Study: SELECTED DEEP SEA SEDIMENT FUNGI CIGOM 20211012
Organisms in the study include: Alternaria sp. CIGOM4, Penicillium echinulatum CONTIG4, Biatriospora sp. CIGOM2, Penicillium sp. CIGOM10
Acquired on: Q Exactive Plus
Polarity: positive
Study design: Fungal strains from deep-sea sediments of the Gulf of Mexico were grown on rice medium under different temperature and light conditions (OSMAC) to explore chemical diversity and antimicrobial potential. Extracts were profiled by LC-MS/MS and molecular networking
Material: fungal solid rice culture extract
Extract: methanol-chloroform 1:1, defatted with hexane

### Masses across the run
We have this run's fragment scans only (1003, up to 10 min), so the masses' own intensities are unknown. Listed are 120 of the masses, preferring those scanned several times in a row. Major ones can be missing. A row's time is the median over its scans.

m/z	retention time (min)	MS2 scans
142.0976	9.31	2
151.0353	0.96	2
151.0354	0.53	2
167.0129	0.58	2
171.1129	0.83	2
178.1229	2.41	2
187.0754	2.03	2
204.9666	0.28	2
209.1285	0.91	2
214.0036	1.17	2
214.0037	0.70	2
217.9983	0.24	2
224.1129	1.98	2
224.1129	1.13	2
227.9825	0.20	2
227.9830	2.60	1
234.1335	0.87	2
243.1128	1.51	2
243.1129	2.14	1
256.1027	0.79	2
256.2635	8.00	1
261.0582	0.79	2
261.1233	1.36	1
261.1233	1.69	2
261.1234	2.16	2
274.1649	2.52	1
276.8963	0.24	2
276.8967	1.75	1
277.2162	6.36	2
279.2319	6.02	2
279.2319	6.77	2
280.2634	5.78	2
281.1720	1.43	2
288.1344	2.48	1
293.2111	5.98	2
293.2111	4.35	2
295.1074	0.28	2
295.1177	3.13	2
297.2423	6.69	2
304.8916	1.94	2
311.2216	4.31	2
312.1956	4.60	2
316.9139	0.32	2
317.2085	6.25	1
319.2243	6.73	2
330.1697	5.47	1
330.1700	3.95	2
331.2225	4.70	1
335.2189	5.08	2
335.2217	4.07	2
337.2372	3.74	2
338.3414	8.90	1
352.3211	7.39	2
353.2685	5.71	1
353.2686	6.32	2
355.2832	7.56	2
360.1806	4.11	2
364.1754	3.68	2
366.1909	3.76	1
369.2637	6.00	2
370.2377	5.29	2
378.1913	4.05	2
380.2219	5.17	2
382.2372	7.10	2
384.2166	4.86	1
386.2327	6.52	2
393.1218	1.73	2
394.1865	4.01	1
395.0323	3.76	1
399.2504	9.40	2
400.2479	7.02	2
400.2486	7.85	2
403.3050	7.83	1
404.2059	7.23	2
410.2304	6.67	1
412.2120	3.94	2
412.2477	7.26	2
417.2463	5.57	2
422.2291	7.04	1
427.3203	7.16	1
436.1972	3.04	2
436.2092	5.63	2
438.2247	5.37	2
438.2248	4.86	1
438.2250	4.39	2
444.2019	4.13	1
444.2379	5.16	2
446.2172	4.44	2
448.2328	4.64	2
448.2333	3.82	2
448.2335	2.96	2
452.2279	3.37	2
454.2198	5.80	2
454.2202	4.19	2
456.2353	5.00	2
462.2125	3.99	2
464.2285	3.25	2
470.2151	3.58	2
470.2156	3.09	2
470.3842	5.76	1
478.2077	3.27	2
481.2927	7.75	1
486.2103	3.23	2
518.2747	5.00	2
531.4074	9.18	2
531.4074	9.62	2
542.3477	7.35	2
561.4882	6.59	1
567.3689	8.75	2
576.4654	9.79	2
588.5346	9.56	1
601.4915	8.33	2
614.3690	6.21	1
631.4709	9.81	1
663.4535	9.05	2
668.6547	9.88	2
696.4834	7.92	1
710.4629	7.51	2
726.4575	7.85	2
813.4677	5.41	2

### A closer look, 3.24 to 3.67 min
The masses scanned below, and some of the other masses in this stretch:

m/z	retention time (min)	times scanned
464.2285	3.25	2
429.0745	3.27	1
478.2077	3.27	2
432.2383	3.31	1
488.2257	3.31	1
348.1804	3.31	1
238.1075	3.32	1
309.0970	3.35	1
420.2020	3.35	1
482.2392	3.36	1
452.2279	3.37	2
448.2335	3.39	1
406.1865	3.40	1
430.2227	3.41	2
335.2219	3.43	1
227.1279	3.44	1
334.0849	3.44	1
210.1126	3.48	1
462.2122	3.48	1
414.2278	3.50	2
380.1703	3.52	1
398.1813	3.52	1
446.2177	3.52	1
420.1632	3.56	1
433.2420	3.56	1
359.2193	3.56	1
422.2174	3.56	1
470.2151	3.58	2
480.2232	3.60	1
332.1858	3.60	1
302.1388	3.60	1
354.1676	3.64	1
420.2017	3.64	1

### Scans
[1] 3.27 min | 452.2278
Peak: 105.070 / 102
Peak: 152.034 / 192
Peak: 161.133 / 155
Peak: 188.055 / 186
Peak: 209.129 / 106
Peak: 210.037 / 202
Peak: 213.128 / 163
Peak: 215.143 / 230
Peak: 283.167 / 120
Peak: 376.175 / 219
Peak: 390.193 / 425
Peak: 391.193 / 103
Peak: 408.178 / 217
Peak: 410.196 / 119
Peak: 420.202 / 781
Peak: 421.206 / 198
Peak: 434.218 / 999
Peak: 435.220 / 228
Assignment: C23H34NO8+; most likely C23H33NO8 as [M+H]+. No structure assigned.
Fragment ions: m/z 434.218 C23H32NO7+; m/z 420.202 C22H30NO7+; m/z 408.178 C21H28O8+•; m/z 376.175 C20H26NO6+; m/z 215.143 C15H19O+; m/z 213.128 C15H17O+; m/z 188.055 C7H10NO5+; m/z 152.034 C7H6NO3+; m/z 105.070 C8H9+

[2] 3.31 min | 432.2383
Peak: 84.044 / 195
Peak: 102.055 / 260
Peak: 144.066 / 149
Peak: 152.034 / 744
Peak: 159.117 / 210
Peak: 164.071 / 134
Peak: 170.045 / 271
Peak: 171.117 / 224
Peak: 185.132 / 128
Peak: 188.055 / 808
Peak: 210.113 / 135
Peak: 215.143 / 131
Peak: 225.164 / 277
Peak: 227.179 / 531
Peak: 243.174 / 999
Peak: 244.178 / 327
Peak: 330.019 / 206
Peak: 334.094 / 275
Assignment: C24H34NO6+; most likely C24H33NO6 as [M+H]+. No structure assigned.
Fragment ions: m/z 243.174 C17H23O+; m/z 227.179 C17H23+; m/z 225.164 C17H21+; m/z 215.143 C15H19O+; m/z 210.113 C11H16NO3+; m/z 188.055 C7H10NO5+; m/z 185.132 C14H17+; m/z 171.117 C13H15+; m/z 170.045 C7H8NO4+; m/z 164.071 C9H10NO2+; m/z 152.034 C7H6NO3+; m/z 144.066 C6H10NO3+; m/z 102.055 C4H8NO2+; m/z 84.044 C4H6NO+

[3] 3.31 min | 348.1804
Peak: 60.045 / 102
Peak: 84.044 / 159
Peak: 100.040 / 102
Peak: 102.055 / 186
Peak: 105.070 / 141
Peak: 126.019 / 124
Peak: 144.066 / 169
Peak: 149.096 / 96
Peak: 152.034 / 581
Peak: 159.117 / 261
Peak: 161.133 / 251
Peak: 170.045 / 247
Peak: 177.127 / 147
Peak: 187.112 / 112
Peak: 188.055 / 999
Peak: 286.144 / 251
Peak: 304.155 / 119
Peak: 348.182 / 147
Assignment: C19H26NO5+; most likely C19H25NO5 as [M+H]+. No structure assigned.
Fragment ions: m/z 348.182 C19H26NO5+ precursor; m/z 304.155 C17H22NO4+; m/z 286.144 C17H20NO3+; m/z 188.055 C7H10NO5+; m/z 187.112 C13H15O+; m/z 177.127 C12H17O+; m/z 170.045 C7H8NO4+; m/z 152.034 C7H6NO3+; m/z 149.096 C10H13O+; m/z 144.066 C6H10NO3+; m/z 126.019 C5H4NO3+; m/z 105.070 C8H9+; m/z 102.055 C4H8NO2+; m/z 100.040 C4H6NO2+; m/z 84.044 C4H6NO+; m/z 60.045 C2H6NO+

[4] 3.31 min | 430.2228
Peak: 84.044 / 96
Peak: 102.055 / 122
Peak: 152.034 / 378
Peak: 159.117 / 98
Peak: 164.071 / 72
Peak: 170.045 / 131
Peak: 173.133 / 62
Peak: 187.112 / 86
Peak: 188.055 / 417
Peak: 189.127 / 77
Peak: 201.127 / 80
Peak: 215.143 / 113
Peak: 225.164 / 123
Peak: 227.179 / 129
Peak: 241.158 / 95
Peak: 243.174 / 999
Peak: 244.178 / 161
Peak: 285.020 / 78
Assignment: C24H32NO6+; most likely C24H31NO6 as [M+H]+. No structure assigned.
Fragment ions: m/z 243.174 C17H23O+; m/z 241.158 C17H21O+; m/z 227.179 C17H23+; m/z 225.164 C17H21+; m/z 215.143 C15H19O+; m/z 201.127 C14H17O+; m/z 189.127 C13H17O+; m/z 188.055 C7H10NO5+; m/z 187.112 C13H15O+; m/z 173.133 C13H17+; m/z 170.045 C7H8NO4+; m/z 164.071 C9H10NO2+; m/z 152.034 C7H6NO3+; m/z 102.055 C4H8NO2+; m/z 84.044 C4H6NO+

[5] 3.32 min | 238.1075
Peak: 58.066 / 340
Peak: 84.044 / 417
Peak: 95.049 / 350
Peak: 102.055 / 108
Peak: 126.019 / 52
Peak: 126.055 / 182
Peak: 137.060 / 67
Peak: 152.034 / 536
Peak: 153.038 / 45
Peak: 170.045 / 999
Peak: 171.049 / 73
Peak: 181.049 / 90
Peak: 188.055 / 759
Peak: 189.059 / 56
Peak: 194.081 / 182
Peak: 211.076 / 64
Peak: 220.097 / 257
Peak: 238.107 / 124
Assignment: C12H16NO4+; most likely C12H15NO4 as [M+H]+. No structure assigned.
Fragment ions: m/z 238.107 C12H16NO4+ precursor; m/z 220.097 C12H14NO3+; m/z 194.081 C10H12NO3+; m/z 181.049 C9H9O4+; m/z 170.045 C7H8NO4+; m/z 152.034 C7H6NO3+; m/z 137.060 C8H9O2+; m/z 126.055 C6H8NO2+; m/z 126.019 C5H4NO3+; m/z 102.055 C4H8NO2+; m/z 95.049 C6H7O+; m/z 84.044 C4H6NO+; m/z 58.066 C3H8N+

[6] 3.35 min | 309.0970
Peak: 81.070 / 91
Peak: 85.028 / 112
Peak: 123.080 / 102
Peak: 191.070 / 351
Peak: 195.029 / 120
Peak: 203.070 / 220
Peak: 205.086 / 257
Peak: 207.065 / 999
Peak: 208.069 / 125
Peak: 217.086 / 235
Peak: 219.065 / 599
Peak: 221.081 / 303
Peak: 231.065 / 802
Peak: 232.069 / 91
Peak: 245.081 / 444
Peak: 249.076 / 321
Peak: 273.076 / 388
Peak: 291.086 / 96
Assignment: The ion is C15H17O7+.
Fragment ions: m/z 291.086 C15H15O6+; m/z 273.076 C15H13O5+; m/z 249.076 C13H13O5+; m/z 245.081 C14H13O4+; m/z 231.065 C13H11O4+; m/z 221.081 C12H13O4+; m/z 219.065 C12H11O4+; m/z 217.086 C13H13O3+; m/z 207.065 C11H11O4+; m/z 205.086 C12H13O3+; m/z 203.070 C12H11O3+; m/z 195.029 C9H7O5+; m/z 191.070 C11H11O3+; m/z 123.080 C8H11O+; m/z 85.028 C4H5O2+; m/z 81.070 C6H9+

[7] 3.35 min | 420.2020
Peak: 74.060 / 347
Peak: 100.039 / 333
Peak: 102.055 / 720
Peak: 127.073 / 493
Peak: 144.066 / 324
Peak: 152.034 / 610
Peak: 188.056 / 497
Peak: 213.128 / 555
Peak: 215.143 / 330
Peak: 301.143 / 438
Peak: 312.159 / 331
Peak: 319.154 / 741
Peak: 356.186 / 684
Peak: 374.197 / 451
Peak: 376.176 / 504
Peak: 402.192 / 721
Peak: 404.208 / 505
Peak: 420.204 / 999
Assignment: The ion is C22H30NO7+.
Fragment ions: m/z 420.204 C22H30NO7+ precursor; m/z 402.192 C22H28NO6+; m/z 376.176 C20H26NO6+; m/z 374.197 C21H28NO5+; m/z 356.186 C21H26NO4+; m/z 319.154 C18H23O5+; m/z 312.159 C19H22NO3+; m/z 301.143 C18H21O4+; m/z 215.143 C15H19O+; m/z 213.128 C15H17O+; m/z 188.056 C7H10NO5+; m/z 152.034 C7H6NO3+; m/z 144.066 C6H10NO3+; m/z 102.055 C4H8NO2+; m/z 100.039 C4H6NO2+; m/z 74.060 C3H8NO+

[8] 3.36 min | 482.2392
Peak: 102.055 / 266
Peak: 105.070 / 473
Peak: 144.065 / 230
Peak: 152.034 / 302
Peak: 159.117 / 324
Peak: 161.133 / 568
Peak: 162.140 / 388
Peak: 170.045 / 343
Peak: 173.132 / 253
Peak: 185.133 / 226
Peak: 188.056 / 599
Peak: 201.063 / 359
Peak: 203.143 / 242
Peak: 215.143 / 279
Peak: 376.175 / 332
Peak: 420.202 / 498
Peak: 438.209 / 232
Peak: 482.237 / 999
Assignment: Tentative composition C24H36NO9+. Another ion of the same compound would help confirm this.
Fragment ions: m/z 482.237 C24H36NO9+ precursor; m/z 420.202 C22H30NO7+; m/z 376.175 C20H26NO6+; m/z 215.143 C15H19O+; m/z 203.143 C14H19O+; m/z 201.063 C8H11NO5+•; m/z 188.056 C7H10NO5+; m/z 185.133 C14H17+; m/z 173.132 C13H17+; m/z 170.045 C7H8NO4+; m/z 162.140 C12H18+•; m/z 152.034 C7H6NO3+; m/z 144.065 C6H10NO3+; m/z 105.070 C8H9+; m/z 102.055 C4H8NO2+

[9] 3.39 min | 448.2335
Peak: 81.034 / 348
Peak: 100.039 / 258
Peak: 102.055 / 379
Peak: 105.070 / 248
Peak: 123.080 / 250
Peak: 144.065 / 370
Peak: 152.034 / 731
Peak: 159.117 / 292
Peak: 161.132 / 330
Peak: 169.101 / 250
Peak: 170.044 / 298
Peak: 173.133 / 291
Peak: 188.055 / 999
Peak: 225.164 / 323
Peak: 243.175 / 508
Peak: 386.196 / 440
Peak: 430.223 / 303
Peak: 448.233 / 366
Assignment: C24H34NO7+; most likely C24H33NO7 as [M+H]+. No structure assigned.
Fragment ions: m/z 448.233 C24H34NO7+ precursor; m/z 430.223 C24H32NO6+; m/z 386.196 C22H28NO5+; m/z 243.175 C17H23O+; m/z 225.164 C17H21+; m/z 188.055 C7H10NO5+; m/z 173.133 C13H17+; m/z 170.044 C7H8NO4+; m/z 169.101 C13H13+; m/z 152.034 C7H6NO3+; m/z 144.065 C6H10NO3+; m/z 123.080 C8H11O+; m/z 105.070 C8H9+; m/z 102.055 C4H8NO2+; m/z 100.039 C4H6NO2+; m/z 81.034 C5H5O+

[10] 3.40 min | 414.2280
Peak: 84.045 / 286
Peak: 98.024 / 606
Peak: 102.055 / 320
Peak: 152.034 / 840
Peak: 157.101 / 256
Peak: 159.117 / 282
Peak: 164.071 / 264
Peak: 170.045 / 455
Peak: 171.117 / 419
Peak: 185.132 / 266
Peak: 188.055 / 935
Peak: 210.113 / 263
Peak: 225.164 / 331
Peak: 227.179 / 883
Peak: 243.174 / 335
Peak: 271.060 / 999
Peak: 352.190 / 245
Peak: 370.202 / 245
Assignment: C24H32NO5+; most likely C24H31NO5 as [M+H]+. No structure assigned.
Fragment ions: m/z 370.202 C22H28NO4+; m/z 352.190 C22H26NO3+; m/z 271.060 C15H11O5+; m/z 243.174 C17H23O+; m/z 227.179 C17H23+; m/z 225.164 C17H21+; m/z 210.113 C11H16NO3+; m/z 188.055 C7H10NO5+; m/z 185.132 C14H17+; m/z 171.117 C13H15+; m/z 170.045 C7H8NO4+; m/z 164.071 C9H10NO2+; m/z 157.101 C12H13+; m/z 152.034 C7H6NO3+; m/z 102.055 C4H8NO2+; m/z 98.024 C4H4NO2+; m/z 84.045 C4H6NO+

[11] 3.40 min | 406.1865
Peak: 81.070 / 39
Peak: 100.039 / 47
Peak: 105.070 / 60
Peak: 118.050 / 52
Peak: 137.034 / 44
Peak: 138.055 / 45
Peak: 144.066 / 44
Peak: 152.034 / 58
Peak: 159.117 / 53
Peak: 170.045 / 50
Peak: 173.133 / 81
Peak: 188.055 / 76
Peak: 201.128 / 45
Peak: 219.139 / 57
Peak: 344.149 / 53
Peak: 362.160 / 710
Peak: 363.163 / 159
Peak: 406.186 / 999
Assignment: C21H28NO7+; most likely C21H27NO7 as [M+H]+. No structure assigned.
Fragment ions: m/z 406.186 C21H28NO7+ precursor; m/z 362.160 C19H24NO6+; m/z 344.149 C19H22NO5+; m/z 219.139 C14H19O2+; m/z 201.128 C14H17O+; m/z 188.055 C7H10NO5+; m/z 173.133 C13H17+; m/z 170.045 C7H8NO4+; m/z 152.034 C7H6NO3+; m/z 144.066 C6H10NO3+; m/z 138.055 C7H8NO2+; m/z 118.050 C4H8NO3+; m/z 105.070 C8H9+; m/z 100.039 C4H6NO2+; m/z 81.070 C6H9+

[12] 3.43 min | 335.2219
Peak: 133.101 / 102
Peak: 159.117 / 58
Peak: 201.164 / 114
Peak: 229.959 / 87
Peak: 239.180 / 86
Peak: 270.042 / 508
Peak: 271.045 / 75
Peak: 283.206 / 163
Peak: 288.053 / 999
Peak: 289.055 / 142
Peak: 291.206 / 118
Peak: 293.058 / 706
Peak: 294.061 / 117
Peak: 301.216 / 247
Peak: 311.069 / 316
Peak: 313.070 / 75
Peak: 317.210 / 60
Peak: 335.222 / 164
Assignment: Tentative composition C20H31O4+. Some main peaks are unassigned, so the spectrum may be mixed.

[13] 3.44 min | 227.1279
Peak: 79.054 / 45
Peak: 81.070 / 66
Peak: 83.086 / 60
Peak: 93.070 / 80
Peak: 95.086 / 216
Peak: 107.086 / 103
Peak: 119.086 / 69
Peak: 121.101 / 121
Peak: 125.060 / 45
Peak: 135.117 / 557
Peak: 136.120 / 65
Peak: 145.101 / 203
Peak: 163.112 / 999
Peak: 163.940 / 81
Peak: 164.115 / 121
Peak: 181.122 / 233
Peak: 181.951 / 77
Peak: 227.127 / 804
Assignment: C12H19O4+; most likely C12H18O4 as [M+H]+. No structure assigned.
Fragment ions: m/z 227.127 C12H19O4+ precursor; m/z 181.122 C11H17O2+; m/z 163.112 C11H15O+; m/z 145.101 C11H13+; m/z 135.117 C10H15+; m/z 125.060 C7H9O2+; m/z 121.101 C9H13+; m/z 119.086 C9H11+; m/z 107.086 C8H11+; m/z 95.086 C7H11+; m/z 93.070 C7H9+; m/z 83.086 C6H11+; m/z 81.070 C6H9+; m/z 79.054 C6H7+

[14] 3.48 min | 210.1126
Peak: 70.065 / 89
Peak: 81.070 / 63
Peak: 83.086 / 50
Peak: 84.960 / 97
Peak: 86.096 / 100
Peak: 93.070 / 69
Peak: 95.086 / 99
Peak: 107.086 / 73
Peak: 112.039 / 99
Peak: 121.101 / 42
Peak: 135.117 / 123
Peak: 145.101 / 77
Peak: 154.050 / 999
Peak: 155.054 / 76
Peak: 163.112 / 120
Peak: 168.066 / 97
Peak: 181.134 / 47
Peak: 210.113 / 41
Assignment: C11H16NO3+; most likely C11H15NO3 as [M+H]+. No structure assigned.
Fragment ions: m/z 210.113 C11H16NO3+ precursor; m/z 168.066 C8H10NO3+; m/z 154.050 C7H8NO3+; m/z 135.117 C10H15+; m/z 121.101 C9H13+; m/z 112.039 C5H6NO2+; m/z 107.086 C8H11+; m/z 95.086 C7H11+; m/z 93.070 C7H9+; m/z 86.096 C5H12N+; m/z 83.086 C6H11+; m/z 81.070 C6H9+; m/z 70.065 C4H8N+

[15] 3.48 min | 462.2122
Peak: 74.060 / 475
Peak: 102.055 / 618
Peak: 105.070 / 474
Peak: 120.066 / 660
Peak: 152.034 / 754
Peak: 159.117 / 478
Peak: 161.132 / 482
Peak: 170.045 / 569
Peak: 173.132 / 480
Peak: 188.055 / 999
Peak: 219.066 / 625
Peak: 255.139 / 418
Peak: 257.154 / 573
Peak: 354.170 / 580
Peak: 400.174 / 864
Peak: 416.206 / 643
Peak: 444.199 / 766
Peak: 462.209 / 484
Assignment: C24H32NO8+; most likely C24H31NO8 as [M+H]+. No structure assigned.
Fragment ions: m/z 462.209 C24H32NO8+ precursor; m/z 416.206 C23H30NO6+; m/z 354.170 C21H24NO4+; m/z 257.154 C17H21O2+; m/z 255.139 C17H19O2+; m/z 219.066 C12H11O4+; m/z 188.055 C7H10NO5+; m/z 173.132 C13H17+; m/z 170.045 C7H8NO4+; m/z 152.034 C7H6NO3+; m/z 120.066 C4H10NO3+; m/z 105.070 C8H9+; m/z 102.055 C4H8NO2+; m/z 74.060 C3H8NO+

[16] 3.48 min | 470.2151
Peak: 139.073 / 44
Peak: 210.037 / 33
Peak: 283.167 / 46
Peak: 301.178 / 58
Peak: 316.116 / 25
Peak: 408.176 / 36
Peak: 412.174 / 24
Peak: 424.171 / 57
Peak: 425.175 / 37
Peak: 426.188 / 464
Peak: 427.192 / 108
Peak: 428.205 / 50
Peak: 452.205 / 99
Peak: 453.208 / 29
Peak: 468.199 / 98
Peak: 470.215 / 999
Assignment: C24H33NNaO7+; most likely C24H33NO7 as [M+Na]+. No structure assigned.
Fragment ions: m/z 470.215 C24H33NNaO7+ precursor; m/z 452.205 C24H31NNaO6+; m/z 428.205 C22H31NNaO6+; m/z 426.188 C22H29NNaO6+; m/z 316.116 C15H19NNaO5+; m/z 301.178 C17H26NaO3+; m/z 283.167 C17H24NaO2+; m/z 210.037 C7H9NNaO5+; m/z 139.073 C6H12NaO2+

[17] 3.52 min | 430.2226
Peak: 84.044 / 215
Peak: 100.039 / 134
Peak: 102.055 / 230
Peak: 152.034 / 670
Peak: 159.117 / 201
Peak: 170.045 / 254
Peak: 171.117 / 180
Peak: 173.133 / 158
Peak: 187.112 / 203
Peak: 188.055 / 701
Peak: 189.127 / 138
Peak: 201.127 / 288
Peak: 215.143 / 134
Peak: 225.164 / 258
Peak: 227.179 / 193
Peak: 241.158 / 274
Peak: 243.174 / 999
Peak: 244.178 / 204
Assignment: C24H32NO6+; most likely C24H31NO6 as [M+H]+. No structure assigned.
Fragment ions: m/z 243.174 C17H23O+; m/z 241.158 C17H21O+; m/z 227.179 C17H23+; m/z 225.164 C17H21+; m/z 215.143 C15H19O+; m/z 201.127 C14H17O+; m/z 189.127 C13H17O+; m/z 188.055 C7H10NO5+; m/z 187.112 C13H15O+; m/z 173.133 C13H17+; m/z 171.117 C13H15+; m/z 170.045 C7H8NO4+; m/z 152.034 C7H6NO3+; m/z 102.055 C4H8NO2+; m/z 100.039 C4H6NO2+; m/z 84.044 C4H6NO+

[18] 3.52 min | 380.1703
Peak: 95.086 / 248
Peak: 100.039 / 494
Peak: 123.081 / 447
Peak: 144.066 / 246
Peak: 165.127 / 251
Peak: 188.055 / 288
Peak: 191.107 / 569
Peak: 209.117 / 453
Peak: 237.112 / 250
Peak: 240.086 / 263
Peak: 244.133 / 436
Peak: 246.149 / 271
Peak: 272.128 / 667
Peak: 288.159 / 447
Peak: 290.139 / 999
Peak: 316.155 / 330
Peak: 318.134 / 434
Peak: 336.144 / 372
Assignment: The ion is C19H26NO7+.
Fragment ions: m/z 336.144 C17H22NO6+; m/z 318.134 C17H20NO5+; m/z 316.155 C18H22NO4+; m/z 290.139 C16H20NO4+; m/z 288.159 C17H22NO3+; m/z 272.128 C16H18NO3+; m/z 246.149 C15H20NO2+; m/z 244.133 C15H18NO2+; m/z 240.086 C11H14NO5+; m/z 237.112 C13H17O4+; m/z 209.117 C12H17O3+; m/z 191.107 C12H15O2+; m/z 188.055 C7H10NO5+; m/z 165.127 C11H17O+; m/z 144.066 C6H10NO3+; m/z 123.081 C8H11O+; m/z 100.039 C4H6NO2+; m/z 95.086 C7H11+

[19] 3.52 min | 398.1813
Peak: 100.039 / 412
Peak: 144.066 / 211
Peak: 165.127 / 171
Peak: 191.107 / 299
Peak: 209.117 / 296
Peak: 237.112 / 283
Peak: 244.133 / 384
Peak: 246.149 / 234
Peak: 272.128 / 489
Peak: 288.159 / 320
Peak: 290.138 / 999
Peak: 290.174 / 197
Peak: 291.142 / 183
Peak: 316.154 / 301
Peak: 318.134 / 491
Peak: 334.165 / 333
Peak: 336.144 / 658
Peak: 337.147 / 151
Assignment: The ion is C19H28NO8+.
Fragment ions: m/z 336.144 C17H22NO6+; m/z 334.165 C18H24NO5+; m/z 318.134 C17H20NO5+; m/z 316.154 C18H22NO4+; m/z 290.138 C16H20NO4+; m/z 288.159 C17H22NO3+; m/z 272.128 C16H18NO3+; m/z 246.149 C15H20NO2+; m/z 244.133 C15H18NO2+; m/z 237.112 C13H17O4+; m/z 209.117 C12H17O3+; m/z 191.107 C12H15O2+; m/z 165.127 C11H17O+; m/z 144.066 C6H10NO3+; m/z 100.039 C4H6NO2+

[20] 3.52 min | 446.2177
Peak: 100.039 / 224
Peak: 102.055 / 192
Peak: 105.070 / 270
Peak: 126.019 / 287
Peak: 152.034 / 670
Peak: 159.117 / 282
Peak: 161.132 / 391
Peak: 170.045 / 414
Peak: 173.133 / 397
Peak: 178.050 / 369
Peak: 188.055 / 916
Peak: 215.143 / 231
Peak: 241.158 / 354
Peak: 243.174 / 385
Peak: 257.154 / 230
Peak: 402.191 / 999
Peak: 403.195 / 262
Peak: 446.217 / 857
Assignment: The ion is C24H32NO7+.
Fragment ions: m/z 446.217 C24H32NO7+ precursor; m/z 402.191 C22H28NO6+; m/z 257.154 C17H21O2+; m/z 243.174 C17H23O+; m/z 241.158 C17H21O+; m/z 215.143 C15H19O+; m/z 188.055 C7H10NO5+; m/z 178.050 C9H8NO3+; m/z 173.133 C13H17+; m/z 170.045 C7H8NO4+; m/z 152.034 C7H6NO3+; m/z 126.019 C5H4NO3+; m/z 105.070 C8H9+; m/z 102.055 C4H8NO2+; m/z 100.039 C4H6NO2+

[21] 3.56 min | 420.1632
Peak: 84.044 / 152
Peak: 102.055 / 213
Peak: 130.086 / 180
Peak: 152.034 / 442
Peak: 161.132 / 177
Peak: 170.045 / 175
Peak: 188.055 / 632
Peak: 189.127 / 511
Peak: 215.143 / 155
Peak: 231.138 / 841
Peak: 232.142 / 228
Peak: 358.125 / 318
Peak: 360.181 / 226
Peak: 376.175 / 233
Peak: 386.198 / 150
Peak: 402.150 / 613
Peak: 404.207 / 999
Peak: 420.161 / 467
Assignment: C19H27NNaO8+; most likely C19H27NO8 as [M+Na]+. No structure assigned. Another ion of the same compound would help confirm this.
Fragment ions: m/z 420.161 C19H27NNaO8+ precursor; m/z 358.125 C17H21NNaO6+; m/z 231.138 C15H19O2+; m/z 215.143 C15H19O+; m/z 189.127 C13H17O+; m/z 188.055 C7H10NO5+; m/z 170.045 C7H8NO4+; m/z 152.034 C7H6NO3+; m/z 130.086 C6H12NO2+; m/z 102.055 C4H8NO2+; m/z 84.044 C4H6NO+

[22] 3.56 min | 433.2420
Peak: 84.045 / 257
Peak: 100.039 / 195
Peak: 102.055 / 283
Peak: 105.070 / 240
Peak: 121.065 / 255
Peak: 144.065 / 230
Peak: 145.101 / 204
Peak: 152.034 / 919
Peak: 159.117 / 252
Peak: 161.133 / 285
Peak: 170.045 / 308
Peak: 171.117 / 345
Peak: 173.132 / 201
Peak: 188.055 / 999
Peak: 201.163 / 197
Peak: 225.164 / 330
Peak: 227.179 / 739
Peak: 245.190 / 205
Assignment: Fragments with one fitting formula: 173.132 C13H17+, 171.117 C13H15+, 170.045 C7H8NO4+, 145.101 C11H13+, 144.065 C6H10NO3+, 121.065 C8H9O+, 105.070 C8H9+, 102.055 C4H8NO2+, 100.039 C4H6NO2+, 84.045 C4H6NO+. Possible markers: 84.045 (glutamate or glutamine fragment).

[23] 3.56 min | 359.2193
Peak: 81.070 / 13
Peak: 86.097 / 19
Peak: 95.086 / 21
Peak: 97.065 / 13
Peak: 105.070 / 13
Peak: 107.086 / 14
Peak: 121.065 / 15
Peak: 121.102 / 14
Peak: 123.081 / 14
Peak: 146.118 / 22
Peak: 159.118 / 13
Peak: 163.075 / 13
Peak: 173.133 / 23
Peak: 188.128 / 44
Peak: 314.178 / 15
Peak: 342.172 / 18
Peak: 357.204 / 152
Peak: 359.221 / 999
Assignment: Fragments with one fitting formula: 173.133 C13H17+, 146.118 C7H16NO2+, 123.081 C8H11O+, 121.102 C9H13+, 121.065 C8H9O+, 107.086 C8H11+, 105.070 C8H9+, 97.065 C6H9O+, 95.086 C7H11+, 86.097 C5H12N+, 81.070 C6H9+.

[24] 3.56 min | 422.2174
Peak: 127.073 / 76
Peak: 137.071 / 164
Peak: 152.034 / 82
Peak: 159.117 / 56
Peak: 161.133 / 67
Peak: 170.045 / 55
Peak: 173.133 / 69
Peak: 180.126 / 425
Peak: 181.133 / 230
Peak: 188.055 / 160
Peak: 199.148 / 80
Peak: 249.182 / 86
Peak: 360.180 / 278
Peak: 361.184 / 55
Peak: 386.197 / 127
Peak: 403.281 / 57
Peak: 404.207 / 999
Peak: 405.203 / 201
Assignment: Tentative composition C22H32NO7+.
Fragment ions: m/z 404.207 C22H30NO6+; m/z 386.197 C22H28NO5+; m/z 360.180 C20H26NO5+; m/z 199.148 C15H19+; m/z 188.055 C7H10NO5+; m/z 173.133 C13H17+; m/z 170.045 C7H8NO4+; m/z 152.034 C7H6NO3+

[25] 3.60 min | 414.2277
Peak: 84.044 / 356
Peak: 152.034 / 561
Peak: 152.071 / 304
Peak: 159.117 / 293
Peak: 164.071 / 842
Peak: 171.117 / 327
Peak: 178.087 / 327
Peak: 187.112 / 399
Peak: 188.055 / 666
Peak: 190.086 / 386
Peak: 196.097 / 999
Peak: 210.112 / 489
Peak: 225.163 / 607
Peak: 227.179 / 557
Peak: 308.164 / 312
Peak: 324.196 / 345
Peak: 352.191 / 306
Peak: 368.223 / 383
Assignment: C24H32NO5+; most likely C24H31NO5 as [M+H]+. No structure assigned.
Fragment ions: m/z 368.223 C23H30NO3+; m/z 352.191 C22H26NO3+; m/z 324.196 C21H26NO2+; m/z 308.164 C20H22NO2+; m/z 227.179 C17H23+; m/z 225.163 C17H21+; m/z 210.112 C11H16NO3+; m/z 196.097 C10H14NO3+; m/z 190.086 C11H12NO2+; m/z 188.055 C7H10NO5+; m/z 187.112 C13H15O+; m/z 178.087 C10H12NO2+; m/z 171.117 C13H15+; m/z 164.071 C9H10NO2+; m/z 152.071 C8H10NO2+; m/z 152.034 C7H6NO3+; m/z 84.044 C4H6NO+

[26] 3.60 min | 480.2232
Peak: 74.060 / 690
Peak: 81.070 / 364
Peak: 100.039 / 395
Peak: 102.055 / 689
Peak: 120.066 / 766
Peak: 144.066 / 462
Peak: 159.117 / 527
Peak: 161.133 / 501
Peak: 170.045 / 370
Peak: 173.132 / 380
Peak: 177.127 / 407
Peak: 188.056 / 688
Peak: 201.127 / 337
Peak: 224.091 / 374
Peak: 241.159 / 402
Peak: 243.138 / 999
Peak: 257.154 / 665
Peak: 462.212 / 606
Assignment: Tentative composition C24H34NO9+.
Fragment ions: m/z 462.212 C24H32NO8+; m/z 257.154 C17H21O2+; m/z 243.138 C16H19O2+; m/z 241.159 C17H21O+; m/z 224.091 C11H14NO4+; m/z 201.127 C14H17O+; m/z 188.056 C7H10NO5+; m/z 177.127 C12H17O+; m/z 173.132 C13H17+; m/z 170.045 C7H8NO4+; m/z 144.066 C6H10NO3+; m/z 120.066 C4H10NO3+; m/z 102.055 C4H8NO2+; m/z 100.039 C4H6NO2+; m/z 81.070 C6H9+; m/z 74.060 C3H8NO+

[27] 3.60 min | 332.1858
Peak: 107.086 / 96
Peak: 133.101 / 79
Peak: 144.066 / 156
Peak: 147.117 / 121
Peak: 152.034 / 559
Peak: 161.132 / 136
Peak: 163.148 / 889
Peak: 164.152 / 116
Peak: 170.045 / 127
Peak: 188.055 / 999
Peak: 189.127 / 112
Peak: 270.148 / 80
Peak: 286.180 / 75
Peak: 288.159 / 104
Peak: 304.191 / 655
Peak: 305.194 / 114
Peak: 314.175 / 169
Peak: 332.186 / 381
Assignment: The ion is C19H26NO4+.
Fragment ions: m/z 332.186 C19H26NO4+ precursor; m/z 314.175 C19H24NO3+; m/z 304.191 C18H26NO3+; m/z 288.159 C17H22NO3+; m/z 286.180 C18H24NO2+; m/z 270.148 C17H20NO2+; m/z 189.127 C13H17O+; m/z 170.045 C7H8NO4+; m/z 163.148 C12H19+; m/z 152.034 C7H6NO3+; m/z 147.117 C11H15+; m/z 144.066 C6H10NO3+; m/z 133.101 C10H13+; m/z 107.086 C8H11+

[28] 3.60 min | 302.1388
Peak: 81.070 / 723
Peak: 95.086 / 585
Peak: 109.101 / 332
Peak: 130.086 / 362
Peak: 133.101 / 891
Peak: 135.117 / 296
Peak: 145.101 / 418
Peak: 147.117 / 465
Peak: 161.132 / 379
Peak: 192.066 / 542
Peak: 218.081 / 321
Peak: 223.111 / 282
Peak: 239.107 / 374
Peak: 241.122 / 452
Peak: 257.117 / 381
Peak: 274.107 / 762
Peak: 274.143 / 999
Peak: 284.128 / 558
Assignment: C17H20NO4+; most likely C17H19NO4 as [M+H]+. No structure assigned.
Fragment ions: m/z 284.128 C17H18NO3+; m/z 274.143 C16H20NO3+; m/z 274.107 C15H16NO4+; m/z 257.117 C16H17O3+; m/z 241.122 C16H17O2+; m/z 239.107 C16H15O2+; m/z 223.111 C16H15O+; m/z 218.081 C12H12NO3+; m/z 192.066 C10H10NO3+; m/z 147.117 C11H15+; m/z 145.101 C11H13+; m/z 135.117 C10H15+; m/z 133.101 C10H13+; m/z 130.086 C6H12NO2+; m/z 109.101 C8H13+; m/z 95.086 C7H11+; m/z 81.070 C6H9+

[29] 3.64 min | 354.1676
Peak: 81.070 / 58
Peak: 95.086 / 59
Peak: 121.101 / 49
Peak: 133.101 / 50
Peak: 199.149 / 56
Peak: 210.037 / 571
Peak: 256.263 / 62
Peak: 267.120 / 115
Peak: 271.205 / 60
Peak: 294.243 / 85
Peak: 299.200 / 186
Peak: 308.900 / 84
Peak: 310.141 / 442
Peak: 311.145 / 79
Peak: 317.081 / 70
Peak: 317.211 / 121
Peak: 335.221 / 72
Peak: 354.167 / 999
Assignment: The ion is C19H25NNaO4+. Another ion of the same compound would help confirm this.

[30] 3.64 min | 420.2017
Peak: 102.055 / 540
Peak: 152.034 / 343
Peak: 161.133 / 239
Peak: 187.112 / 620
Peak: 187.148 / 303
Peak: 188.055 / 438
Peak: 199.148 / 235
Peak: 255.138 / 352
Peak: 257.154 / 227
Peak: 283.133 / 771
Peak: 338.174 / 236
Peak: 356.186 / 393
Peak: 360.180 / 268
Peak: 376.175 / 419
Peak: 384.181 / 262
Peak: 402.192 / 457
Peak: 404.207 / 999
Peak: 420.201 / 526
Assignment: The ion is C22H30NO7+.
Fragment ions: m/z 420.201 C22H30NO7+ precursor; m/z 402.192 C22H28NO6+; m/z 384.181 C22H26NO5+; m/z 376.175 C20H26NO6+; m/z 360.180 C20H26NO5+; m/z 356.186 C21H26NO4+; m/z 338.174 C21H24NO3+; m/z 283.133 C18H19O3+; m/z 257.154 C17H21O2+; m/z 255.138 C17H19O2+; m/z 199.148 C15H19+; m/z 188.055 C7H10NO5+; m/z 187.148 C14H19+; m/z 187.112 C13H15O+; m/z 152.034 C7H6NO3+; m/z 102.055 C4H8NO2+

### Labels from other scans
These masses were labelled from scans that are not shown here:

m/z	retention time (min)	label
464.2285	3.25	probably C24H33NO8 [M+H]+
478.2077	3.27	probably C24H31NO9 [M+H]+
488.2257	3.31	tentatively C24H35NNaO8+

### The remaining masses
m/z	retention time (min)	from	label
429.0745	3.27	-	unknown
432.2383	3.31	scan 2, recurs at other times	probably C24H33NO6 [M+H]+ (perhaps background, or a peak's tail)
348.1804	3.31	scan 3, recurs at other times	probably C19H25NO5 [M+H]+ (perhaps background, or a peak's tail)
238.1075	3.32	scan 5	probably C12H15NO4 [M+H]+
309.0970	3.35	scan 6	C15H17O7+
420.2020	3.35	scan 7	C22H30NO7+
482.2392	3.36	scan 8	tentatively C24H36NO9+
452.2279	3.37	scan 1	probably C23H33NO8 [M+H]+
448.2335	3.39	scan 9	probably C24H33NO7 [M+H]+
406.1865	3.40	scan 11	probably C21H27NO7 [M+H]+
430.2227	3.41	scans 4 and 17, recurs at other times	probably C24H31NO6 [M+H]+ (perhaps background, or a peak's tail)
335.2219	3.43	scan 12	tentatively C20H31O4+ (the spectrum may be mixed)
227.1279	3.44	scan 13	probably C12H18O4 [M+H]+
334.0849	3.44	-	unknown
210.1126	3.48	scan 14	probably C11H15NO3 [M+H]+
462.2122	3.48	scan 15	probably C24H31NO8 [M+H]+
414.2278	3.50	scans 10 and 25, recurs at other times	probably C24H31NO5 [M+H]+ (perhaps background, or a peak's tail)
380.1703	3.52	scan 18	C19H26NO7+
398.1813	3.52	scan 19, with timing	probably [M+H]+ of the molecule that gives 420.1632 (C19H27NO8)
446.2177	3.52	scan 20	C24H32NO7+
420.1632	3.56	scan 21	probably C19H27NO8 [M+Na]+
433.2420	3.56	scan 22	unknown
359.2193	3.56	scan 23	unknown
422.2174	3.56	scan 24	tentatively C22H32NO7+
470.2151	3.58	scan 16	probably C24H33NO7 [M+Na]+
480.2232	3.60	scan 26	tentatively C24H34NO9+
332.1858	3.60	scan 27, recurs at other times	C19H26NO4+ (perhaps background, or a peak's tail)
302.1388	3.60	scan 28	probably C17H19NO4 [M+H]+
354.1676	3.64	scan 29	probably C19H25NNaO4+
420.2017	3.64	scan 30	C22H30NO7+

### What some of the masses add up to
- At 3.56 min, 2 masses probably come from one molecule, C19H27NO8: 420.1632 [M+Na]+ and 398.1813 [M+H]+.